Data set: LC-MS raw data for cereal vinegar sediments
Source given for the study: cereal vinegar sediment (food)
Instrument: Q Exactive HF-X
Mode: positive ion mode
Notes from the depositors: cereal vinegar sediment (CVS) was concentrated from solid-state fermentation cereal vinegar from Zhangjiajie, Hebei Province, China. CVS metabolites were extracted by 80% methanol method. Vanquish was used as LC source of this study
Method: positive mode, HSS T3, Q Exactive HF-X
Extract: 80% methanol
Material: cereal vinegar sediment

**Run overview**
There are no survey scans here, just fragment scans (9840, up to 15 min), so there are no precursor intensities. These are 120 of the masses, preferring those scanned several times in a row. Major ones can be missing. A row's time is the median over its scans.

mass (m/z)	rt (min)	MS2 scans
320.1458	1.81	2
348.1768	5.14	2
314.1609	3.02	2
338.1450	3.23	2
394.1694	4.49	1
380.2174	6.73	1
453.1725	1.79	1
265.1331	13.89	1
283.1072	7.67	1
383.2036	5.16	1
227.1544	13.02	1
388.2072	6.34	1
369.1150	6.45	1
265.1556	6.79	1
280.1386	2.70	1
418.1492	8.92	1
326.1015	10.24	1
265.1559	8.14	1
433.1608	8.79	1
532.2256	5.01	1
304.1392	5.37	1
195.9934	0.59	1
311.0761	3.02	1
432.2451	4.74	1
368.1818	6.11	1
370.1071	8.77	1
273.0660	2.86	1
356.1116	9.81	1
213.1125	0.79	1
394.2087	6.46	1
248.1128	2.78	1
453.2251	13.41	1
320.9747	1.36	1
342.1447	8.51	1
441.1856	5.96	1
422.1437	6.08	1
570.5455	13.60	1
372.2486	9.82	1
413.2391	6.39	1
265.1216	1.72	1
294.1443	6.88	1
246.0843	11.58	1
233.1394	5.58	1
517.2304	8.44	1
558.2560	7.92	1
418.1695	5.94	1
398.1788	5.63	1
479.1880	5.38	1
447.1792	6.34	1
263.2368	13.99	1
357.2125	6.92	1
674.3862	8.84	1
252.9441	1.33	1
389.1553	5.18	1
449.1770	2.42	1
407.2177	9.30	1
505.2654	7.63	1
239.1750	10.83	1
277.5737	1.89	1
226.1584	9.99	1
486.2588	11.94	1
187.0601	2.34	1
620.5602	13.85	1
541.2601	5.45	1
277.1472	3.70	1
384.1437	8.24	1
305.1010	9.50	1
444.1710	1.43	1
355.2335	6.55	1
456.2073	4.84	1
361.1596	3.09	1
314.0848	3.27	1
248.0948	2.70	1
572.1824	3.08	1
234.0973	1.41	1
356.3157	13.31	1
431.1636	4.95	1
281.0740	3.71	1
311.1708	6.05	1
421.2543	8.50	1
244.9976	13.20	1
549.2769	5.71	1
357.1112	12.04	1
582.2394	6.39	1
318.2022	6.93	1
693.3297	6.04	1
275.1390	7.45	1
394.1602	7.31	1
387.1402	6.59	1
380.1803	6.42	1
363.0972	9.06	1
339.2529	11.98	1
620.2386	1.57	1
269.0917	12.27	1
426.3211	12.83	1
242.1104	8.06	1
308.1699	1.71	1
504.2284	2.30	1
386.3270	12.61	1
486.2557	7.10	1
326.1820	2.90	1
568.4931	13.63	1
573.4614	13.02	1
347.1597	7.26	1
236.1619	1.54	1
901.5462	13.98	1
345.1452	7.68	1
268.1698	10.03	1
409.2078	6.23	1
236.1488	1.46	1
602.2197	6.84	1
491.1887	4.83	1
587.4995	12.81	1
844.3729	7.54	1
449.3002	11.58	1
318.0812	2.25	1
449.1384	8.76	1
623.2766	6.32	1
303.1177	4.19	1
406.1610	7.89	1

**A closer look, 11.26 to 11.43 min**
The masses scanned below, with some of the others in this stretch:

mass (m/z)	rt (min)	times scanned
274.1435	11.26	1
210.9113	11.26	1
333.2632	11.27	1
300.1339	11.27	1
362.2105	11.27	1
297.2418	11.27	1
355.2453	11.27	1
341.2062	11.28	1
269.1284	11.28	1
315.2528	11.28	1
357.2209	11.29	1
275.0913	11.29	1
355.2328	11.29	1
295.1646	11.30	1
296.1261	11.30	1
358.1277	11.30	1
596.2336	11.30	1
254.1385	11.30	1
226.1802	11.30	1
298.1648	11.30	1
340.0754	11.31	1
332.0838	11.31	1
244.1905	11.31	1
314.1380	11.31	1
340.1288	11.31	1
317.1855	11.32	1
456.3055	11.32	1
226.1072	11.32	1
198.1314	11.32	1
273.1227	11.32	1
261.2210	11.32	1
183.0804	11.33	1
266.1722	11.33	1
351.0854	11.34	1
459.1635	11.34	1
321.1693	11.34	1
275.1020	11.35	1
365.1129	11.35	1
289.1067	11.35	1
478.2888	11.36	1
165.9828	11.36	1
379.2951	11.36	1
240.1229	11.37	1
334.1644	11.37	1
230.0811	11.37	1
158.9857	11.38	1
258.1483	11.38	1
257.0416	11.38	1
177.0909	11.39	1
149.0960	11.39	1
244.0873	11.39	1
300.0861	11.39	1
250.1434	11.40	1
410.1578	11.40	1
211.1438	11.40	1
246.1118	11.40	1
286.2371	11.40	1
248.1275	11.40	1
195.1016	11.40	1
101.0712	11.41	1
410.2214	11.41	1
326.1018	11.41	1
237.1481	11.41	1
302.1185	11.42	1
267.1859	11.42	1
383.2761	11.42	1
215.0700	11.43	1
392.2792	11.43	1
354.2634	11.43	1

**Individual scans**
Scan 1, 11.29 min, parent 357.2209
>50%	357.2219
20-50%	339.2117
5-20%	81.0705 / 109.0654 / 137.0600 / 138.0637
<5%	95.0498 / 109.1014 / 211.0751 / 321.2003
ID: Losses from the precursor: H2O to 339.2117, 2 H2O to 321.2003. Small ions: 109.1014 C8H13+, 109.0654 C7H9O+, 95.0498 C6H7O+, 81.0705 C6H9+. Candidate ion formulas, none certain: C18H33N2O3S+, score 0.11.

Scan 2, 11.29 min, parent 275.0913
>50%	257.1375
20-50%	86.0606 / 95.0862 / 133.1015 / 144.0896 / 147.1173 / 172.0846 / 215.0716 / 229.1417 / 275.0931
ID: Losses from the precursor: C2H4O2 to 215.0716. Assigned product ions: 215.0716 C13H11O3+, 95.0862 C7H11+. Ion formula probably C15H15O5+.

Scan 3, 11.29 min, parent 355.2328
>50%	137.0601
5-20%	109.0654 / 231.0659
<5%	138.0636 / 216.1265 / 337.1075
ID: Small ions: 109.0654 C7H9O+. Candidate ion formulas, none certain: C16H35O8+, score 0.83. Top candidate: [M+H]+ of C16H34O8.

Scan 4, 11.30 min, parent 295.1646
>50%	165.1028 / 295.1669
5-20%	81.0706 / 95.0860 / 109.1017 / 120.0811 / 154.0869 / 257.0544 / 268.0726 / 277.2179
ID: Ion formula probably C15H23N2O4+. Another ion of the same compound would help confirm this. (p = 0.75)

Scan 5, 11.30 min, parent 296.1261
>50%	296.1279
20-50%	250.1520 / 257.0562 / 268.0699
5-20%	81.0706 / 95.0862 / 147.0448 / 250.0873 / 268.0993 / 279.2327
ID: Composition C16H19NNaO3+; not identified further. Another ion of the same compound would help confirm this.

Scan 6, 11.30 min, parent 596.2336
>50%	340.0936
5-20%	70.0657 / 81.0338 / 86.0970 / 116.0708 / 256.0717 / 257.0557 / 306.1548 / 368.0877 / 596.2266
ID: Small ions: 116.0708 C5H10NO2+, 86.0970 C5H12N+, 81.0338 C5H5O+, 70.0657 C4H8N+.

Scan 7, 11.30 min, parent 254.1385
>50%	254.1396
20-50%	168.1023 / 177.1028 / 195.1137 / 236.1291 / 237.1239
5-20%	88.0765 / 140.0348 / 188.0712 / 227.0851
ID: Composition C13H20NO4+; not identified further. (p = 0.91)

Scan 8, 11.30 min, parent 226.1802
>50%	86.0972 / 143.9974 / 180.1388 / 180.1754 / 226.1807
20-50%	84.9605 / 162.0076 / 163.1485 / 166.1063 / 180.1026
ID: Losses from the precursor: CH2O2 to 180.1754, C2H6O to 180.1388. Fragments: 180.1754 C12H22N+, 180.1388 C11H18NO+, 163.1485 C12H19+, 86.0972 C5H12N+. Ion formula probably C13H24NO2+. (p = 0.84)

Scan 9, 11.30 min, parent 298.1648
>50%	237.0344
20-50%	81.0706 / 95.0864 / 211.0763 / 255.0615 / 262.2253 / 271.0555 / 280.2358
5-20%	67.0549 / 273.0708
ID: Losses from the precursor: C8H13NO5 to 95.0864. Small ions: 95.0864 C7H11+, 81.0706 C6H9+, 67.0549 C5H7+.

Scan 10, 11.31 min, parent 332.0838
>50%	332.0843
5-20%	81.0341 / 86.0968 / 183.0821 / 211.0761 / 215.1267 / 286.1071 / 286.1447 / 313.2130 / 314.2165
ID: Small ions: 86.0968 C5H12N+, 81.0341 C5H5O+.

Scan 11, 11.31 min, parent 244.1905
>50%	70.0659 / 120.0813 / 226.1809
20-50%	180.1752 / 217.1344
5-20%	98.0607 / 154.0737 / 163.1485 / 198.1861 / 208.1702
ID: Peaks explained: 226.1809 C13H24NO2+, 208.1702 C13H22NO+, 180.1752 C12H22N+, 163.1485 C12H19+, 120.0813 C8H10N+, 70.0659 C4H8N+. Likely formula C13H25NO3 ([M+H]+, ion C13H26NO3+). (p = 0.93)

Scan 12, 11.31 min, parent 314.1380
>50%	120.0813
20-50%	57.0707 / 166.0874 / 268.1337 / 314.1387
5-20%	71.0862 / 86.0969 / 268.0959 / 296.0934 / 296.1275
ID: Peaks explained: 268.1337 C17H18NO2+, 166.0874 C9H12NO2+, 120.0813 C8H10N+, 57.0707 C4H9+. Likely formula C18H19NO4 ([M+H]+, ion C18H20NO4+). (p = 0.81)

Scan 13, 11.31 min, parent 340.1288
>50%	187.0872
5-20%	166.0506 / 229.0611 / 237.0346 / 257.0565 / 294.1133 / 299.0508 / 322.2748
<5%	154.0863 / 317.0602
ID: Candidate ion formulas, none certain: C18H18N3O4+, score 0.67. Top candidate: [M+H]+ of C18H17N3O4. If C18H18N3O4+: fragment formulas: 257.0565 C13H9N2O4+, 229.0611 C12H9N2O3+, 187.0872 C11H11N2O+, 166.0506 C8H8NO3+.

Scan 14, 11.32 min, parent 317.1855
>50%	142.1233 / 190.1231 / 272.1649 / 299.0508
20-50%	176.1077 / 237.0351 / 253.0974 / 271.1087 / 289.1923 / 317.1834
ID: Losses from the precursor: CO to 289.1923, CH3NO to 272.1649. Small ions: 142.1233 C8H16NO+.

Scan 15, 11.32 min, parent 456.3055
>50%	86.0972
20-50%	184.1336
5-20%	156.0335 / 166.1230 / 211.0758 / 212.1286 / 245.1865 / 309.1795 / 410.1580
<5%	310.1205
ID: Likely formula C23H41N3O6 ([M+H]+, ion C23H42N3O6+). Another ion of the same compound would help confirm this. (p = 0.76)

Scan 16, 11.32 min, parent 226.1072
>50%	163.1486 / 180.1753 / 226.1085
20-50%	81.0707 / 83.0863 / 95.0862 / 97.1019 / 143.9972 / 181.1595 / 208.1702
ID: Ion formula probably C11H16NO4+. Another ion of the same compound would help confirm this.

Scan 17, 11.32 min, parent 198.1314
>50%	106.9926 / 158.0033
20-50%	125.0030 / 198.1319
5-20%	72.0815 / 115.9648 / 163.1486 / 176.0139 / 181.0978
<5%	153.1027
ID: Small ions: 72.0815 C4H10N+.

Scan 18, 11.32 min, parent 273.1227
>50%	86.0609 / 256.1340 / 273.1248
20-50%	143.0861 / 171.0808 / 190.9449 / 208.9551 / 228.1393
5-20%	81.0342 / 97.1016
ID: Ion formula probably C15H17N2O3+. This scan alone may not settle the call. (p = 0.67)

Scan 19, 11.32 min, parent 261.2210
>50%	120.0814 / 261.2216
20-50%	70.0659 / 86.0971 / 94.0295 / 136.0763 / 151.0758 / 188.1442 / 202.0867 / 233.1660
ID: No confident match or formula.

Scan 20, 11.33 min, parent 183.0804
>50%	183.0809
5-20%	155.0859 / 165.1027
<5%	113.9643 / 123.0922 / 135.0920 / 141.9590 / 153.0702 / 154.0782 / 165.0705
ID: Losses from the precursor: H2O to 165.0705, CO to 155.0859, CH2O to 153.0702. Composition C13H11O+; not identified further. Possibly formed in the source.

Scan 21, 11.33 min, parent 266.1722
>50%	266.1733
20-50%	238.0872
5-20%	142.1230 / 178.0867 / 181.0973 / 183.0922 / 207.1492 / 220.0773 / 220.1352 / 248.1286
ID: Elutes with scan 11, and the two masses fit one molecule, C13H25NO3, as [M+H]+ there and [M+Na]+ here. The ion is then C13H25NNaO3+.

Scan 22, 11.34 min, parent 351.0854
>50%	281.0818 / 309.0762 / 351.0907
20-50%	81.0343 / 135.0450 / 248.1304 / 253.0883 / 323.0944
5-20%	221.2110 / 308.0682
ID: Losses from the precursor: C2H2O to 309.0762. Ion formula probably C20H15O6+. (p = 0.59)

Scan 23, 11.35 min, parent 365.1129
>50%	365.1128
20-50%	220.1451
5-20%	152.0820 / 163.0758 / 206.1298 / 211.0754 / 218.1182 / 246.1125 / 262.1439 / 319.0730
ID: Losses from the precursor: C2H6O to 319.0730.

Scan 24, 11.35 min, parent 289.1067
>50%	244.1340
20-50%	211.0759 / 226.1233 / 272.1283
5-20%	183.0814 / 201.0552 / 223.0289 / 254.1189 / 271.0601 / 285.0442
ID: Ion formula probably C16H17O5+. The call may need more than this one scan. Some main peaks are unassigned, so the spectrum may be mixed.

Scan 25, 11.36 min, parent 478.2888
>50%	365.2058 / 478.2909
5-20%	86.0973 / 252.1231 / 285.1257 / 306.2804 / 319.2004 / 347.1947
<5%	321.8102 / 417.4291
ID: Comes out with scan 15, and together they fit one molecule, C23H41N3O6, as [M+H]+ there and [M+Na]+ here. The ion is then C23H41N3NaO6+.

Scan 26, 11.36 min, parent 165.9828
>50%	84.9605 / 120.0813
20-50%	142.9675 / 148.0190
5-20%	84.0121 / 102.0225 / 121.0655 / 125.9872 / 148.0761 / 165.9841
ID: Not annotated.

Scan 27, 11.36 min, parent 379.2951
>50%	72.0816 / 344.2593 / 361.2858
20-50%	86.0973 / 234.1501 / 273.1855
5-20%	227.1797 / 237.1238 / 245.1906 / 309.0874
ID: Likely formula C22H38N2O3 ([M+H]+, ion C22H39N2O3+). (p = 0.86)

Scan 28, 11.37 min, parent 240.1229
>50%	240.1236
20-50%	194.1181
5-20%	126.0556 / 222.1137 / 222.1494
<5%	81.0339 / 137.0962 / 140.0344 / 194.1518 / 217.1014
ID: Losses from the precursor: H2O to 222.1137, CH2O2 to 194.1181. Likely formula C12H17NO4 ([M+H]+, ion C12H18NO4+). (p = 0.90)

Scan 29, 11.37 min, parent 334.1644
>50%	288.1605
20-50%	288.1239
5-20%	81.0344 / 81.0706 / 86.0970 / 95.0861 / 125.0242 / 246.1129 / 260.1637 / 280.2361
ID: Likely formula C18H23NO5 ([M+H]+, ion C18H24NO5+). (p = 0.83)

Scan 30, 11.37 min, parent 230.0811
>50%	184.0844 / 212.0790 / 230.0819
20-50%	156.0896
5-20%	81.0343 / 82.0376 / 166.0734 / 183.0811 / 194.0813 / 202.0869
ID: Ion formula probably C13H12NO3+. Some main peaks are unassigned, so the spectrum may be mixed.

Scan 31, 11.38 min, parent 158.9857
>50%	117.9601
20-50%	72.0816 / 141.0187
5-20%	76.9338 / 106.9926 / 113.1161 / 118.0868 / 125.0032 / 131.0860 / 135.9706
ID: No annotation.

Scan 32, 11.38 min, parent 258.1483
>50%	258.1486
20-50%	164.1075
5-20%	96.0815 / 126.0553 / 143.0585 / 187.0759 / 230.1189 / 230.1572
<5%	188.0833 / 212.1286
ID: Losses from the precursor: C2H4 to 230.1189. Assigned product ions: 230.1189 C14H16NO2+, 164.1075 C10H14NO+, 96.0815 C6H10N+. Ion formula probably C16H20NO2+. (p = 0.89)

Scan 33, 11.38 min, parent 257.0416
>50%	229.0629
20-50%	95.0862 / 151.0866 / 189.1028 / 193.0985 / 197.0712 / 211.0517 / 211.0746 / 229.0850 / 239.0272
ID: Ion formula probably C12H10NaO5+. Another ion of the same compound would help confirm this.

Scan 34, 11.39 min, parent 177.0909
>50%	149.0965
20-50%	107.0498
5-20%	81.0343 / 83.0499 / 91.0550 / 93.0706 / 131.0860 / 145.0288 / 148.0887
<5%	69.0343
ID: Composition C11H13O2+; not identified further. (p = 0.99)

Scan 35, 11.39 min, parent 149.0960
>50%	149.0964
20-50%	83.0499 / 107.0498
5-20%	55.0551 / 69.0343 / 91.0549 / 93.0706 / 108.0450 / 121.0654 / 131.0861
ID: Assigned product ions: 107.0498 C7H7O+, 93.0706 C7H9+, 83.0499 C5H7O+. Composition C10H13O+; not identified further. (p = 1.00)

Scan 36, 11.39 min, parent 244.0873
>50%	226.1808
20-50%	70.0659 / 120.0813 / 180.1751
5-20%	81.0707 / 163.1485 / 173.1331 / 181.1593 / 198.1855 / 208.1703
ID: Small ions: 81.0707 C6H9+, 70.0659 C4H8N+.

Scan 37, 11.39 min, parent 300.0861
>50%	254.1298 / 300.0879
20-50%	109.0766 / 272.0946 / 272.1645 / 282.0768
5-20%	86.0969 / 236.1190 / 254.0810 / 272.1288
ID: Losses from the precursor: H2O to 282.0768, CH2O2 to 254.0810. Ion formula probably C16H14NO5+. This scan alone may not settle the call.

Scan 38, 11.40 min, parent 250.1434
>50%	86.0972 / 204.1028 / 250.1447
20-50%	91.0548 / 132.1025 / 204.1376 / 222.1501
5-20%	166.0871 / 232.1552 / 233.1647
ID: Assigned ions: 204.1028 C12H14NO2+, 91.0548 C7H7+, 86.0972 C5H12N+. Composition C14H20NO3+; not identified further. (p = 1.00) Class: Carboxylic acids and derivatives.

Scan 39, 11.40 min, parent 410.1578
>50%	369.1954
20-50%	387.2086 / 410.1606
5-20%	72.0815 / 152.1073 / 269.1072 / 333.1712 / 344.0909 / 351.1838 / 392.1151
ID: Small ions: 152.1073 C9H14NO+, 72.0815 C4H10N+.

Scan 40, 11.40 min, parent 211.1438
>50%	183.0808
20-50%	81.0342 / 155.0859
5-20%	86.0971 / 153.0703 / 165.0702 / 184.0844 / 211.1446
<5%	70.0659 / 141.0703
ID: Likely formula C11H18N2O2 ([M+H]+, ion C11H19N2O2+). Some main peaks are unassigned, so the spectrum may be mixed.

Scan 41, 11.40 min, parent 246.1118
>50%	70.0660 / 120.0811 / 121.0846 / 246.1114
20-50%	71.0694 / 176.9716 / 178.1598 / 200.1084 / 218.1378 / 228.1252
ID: Fragment formulas: 120.0811 C8H10N+, 70.0660 C4H8N+. Composition C14H16NO3+; not identified further. (p = 1.00)

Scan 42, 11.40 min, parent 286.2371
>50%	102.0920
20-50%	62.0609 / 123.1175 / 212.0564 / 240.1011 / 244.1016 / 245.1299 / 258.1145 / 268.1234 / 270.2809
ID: Ion formula probably C16H32NO3+.

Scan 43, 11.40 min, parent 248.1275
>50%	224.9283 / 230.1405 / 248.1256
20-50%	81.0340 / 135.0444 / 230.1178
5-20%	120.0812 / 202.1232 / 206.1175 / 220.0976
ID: Losses from the precursor: H2O to 230.1178, C2H4 to 220.0976, C2H2O to 206.1175, CH2O2 to 202.1232. Small ions: 120.0812 C8H10N+, 81.0340 C5H5O+.

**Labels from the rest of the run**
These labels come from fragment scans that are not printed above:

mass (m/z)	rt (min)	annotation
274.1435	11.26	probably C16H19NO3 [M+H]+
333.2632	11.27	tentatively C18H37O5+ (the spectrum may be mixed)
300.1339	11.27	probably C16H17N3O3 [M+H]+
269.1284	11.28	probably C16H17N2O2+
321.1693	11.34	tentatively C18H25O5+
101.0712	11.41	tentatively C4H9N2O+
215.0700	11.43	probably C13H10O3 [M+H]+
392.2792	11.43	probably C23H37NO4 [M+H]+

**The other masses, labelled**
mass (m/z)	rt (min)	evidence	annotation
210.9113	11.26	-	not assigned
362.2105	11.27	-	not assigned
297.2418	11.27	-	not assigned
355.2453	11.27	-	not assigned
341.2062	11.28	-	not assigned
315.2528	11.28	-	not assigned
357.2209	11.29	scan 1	not assigned
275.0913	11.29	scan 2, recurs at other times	tentatively C15H15O5+ (perhaps background, or a peak's tail)
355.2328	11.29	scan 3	not assigned
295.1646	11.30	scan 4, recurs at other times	tentatively C15H23N2O4+ (perhaps background, or a peak's tail)
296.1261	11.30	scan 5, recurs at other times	probably C16H19NNaO3+ (perhaps background, or a peak's tail)
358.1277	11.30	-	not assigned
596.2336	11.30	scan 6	not assigned
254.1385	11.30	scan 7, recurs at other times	C13H20NO4+ (perhaps background, or a peak's tail)
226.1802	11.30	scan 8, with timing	probably [M+H-H2O]+ of the molecule that gives 244.1905 (C13H25NO3)
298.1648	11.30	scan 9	not assigned
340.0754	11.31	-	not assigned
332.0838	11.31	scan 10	not assigned
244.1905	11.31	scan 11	probably C13H25NO3 [M+H]+
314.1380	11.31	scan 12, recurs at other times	probably C18H19NO4 [M+H]+ (perhaps background, or a peak's tail)
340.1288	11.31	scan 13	not assigned
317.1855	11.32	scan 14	not assigned
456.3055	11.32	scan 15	probably C23H41N3O6 [M+H]+
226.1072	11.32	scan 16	tentatively C11H16NO4+
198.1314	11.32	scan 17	not assigned
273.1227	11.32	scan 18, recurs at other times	tentatively C15H17N2O3+ (perhaps background, or a peak's tail)
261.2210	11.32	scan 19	not assigned
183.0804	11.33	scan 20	probably C13H11O+
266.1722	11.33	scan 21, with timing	probably [M+Na]+ of the molecule that gives 244.1905 (C13H25NO3)
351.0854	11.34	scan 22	tentatively C20H15O6+
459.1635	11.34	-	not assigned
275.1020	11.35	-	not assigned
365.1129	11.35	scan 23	not assigned
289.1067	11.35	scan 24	tentatively C16H17O5+ (the spectrum may be mixed)
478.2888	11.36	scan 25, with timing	probably [M+Na]+ of the molecule that gives 456.3055 (C23H41N3O6)
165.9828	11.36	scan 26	not assigned
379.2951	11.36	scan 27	probably C22H38N2O3 [M+H]+
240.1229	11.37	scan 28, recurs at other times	probably C12H17NO4 [M+H]+ (perhaps background, or a peak's tail)
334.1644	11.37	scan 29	probably C18H23NO5 [M+H]+
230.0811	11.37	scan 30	tentatively C13H12NO3+ (the spectrum may be mixed)
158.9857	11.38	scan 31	not assigned
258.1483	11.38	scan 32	tentatively C16H20NO2+
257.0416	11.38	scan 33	tentatively C12H10NaO5+
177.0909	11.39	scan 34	C11H13O2+
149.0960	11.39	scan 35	C10H13O+
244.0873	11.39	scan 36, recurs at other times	not assigned (perhaps background, or a peak's tail)
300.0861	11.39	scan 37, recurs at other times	tentatively C16H14NO5+ (perhaps background, or a peak's tail)
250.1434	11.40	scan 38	C14H20NO3+
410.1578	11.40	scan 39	not assigned
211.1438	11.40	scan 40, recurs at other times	probably C11H18N2O2 [M+H]+ (the spectrum may be mixed) (perhaps background, or a peak's tail)
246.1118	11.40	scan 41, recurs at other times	C14H16NO3+ (perhaps background, or a peak's tail)
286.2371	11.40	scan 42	tentatively C16H32NO3+
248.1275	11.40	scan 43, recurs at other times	not assigned (perhaps background, or a peak's tail)
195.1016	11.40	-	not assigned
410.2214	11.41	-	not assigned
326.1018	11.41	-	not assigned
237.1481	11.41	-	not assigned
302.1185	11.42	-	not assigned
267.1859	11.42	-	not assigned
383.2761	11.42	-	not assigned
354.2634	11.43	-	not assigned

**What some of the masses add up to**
- At 11.31 min, 3 masses probably come from one molecule, C13H25NO3: 244.1905 [M+H]+, 266.1722 [M+Na]+ and 226.1802 [M+H-H2O]+.
- At 11.32 min, 2 masses probably come from one molecule, C23H41N3O6: 456.3055 [M+H]+ and 478.2888 [M+Na]+.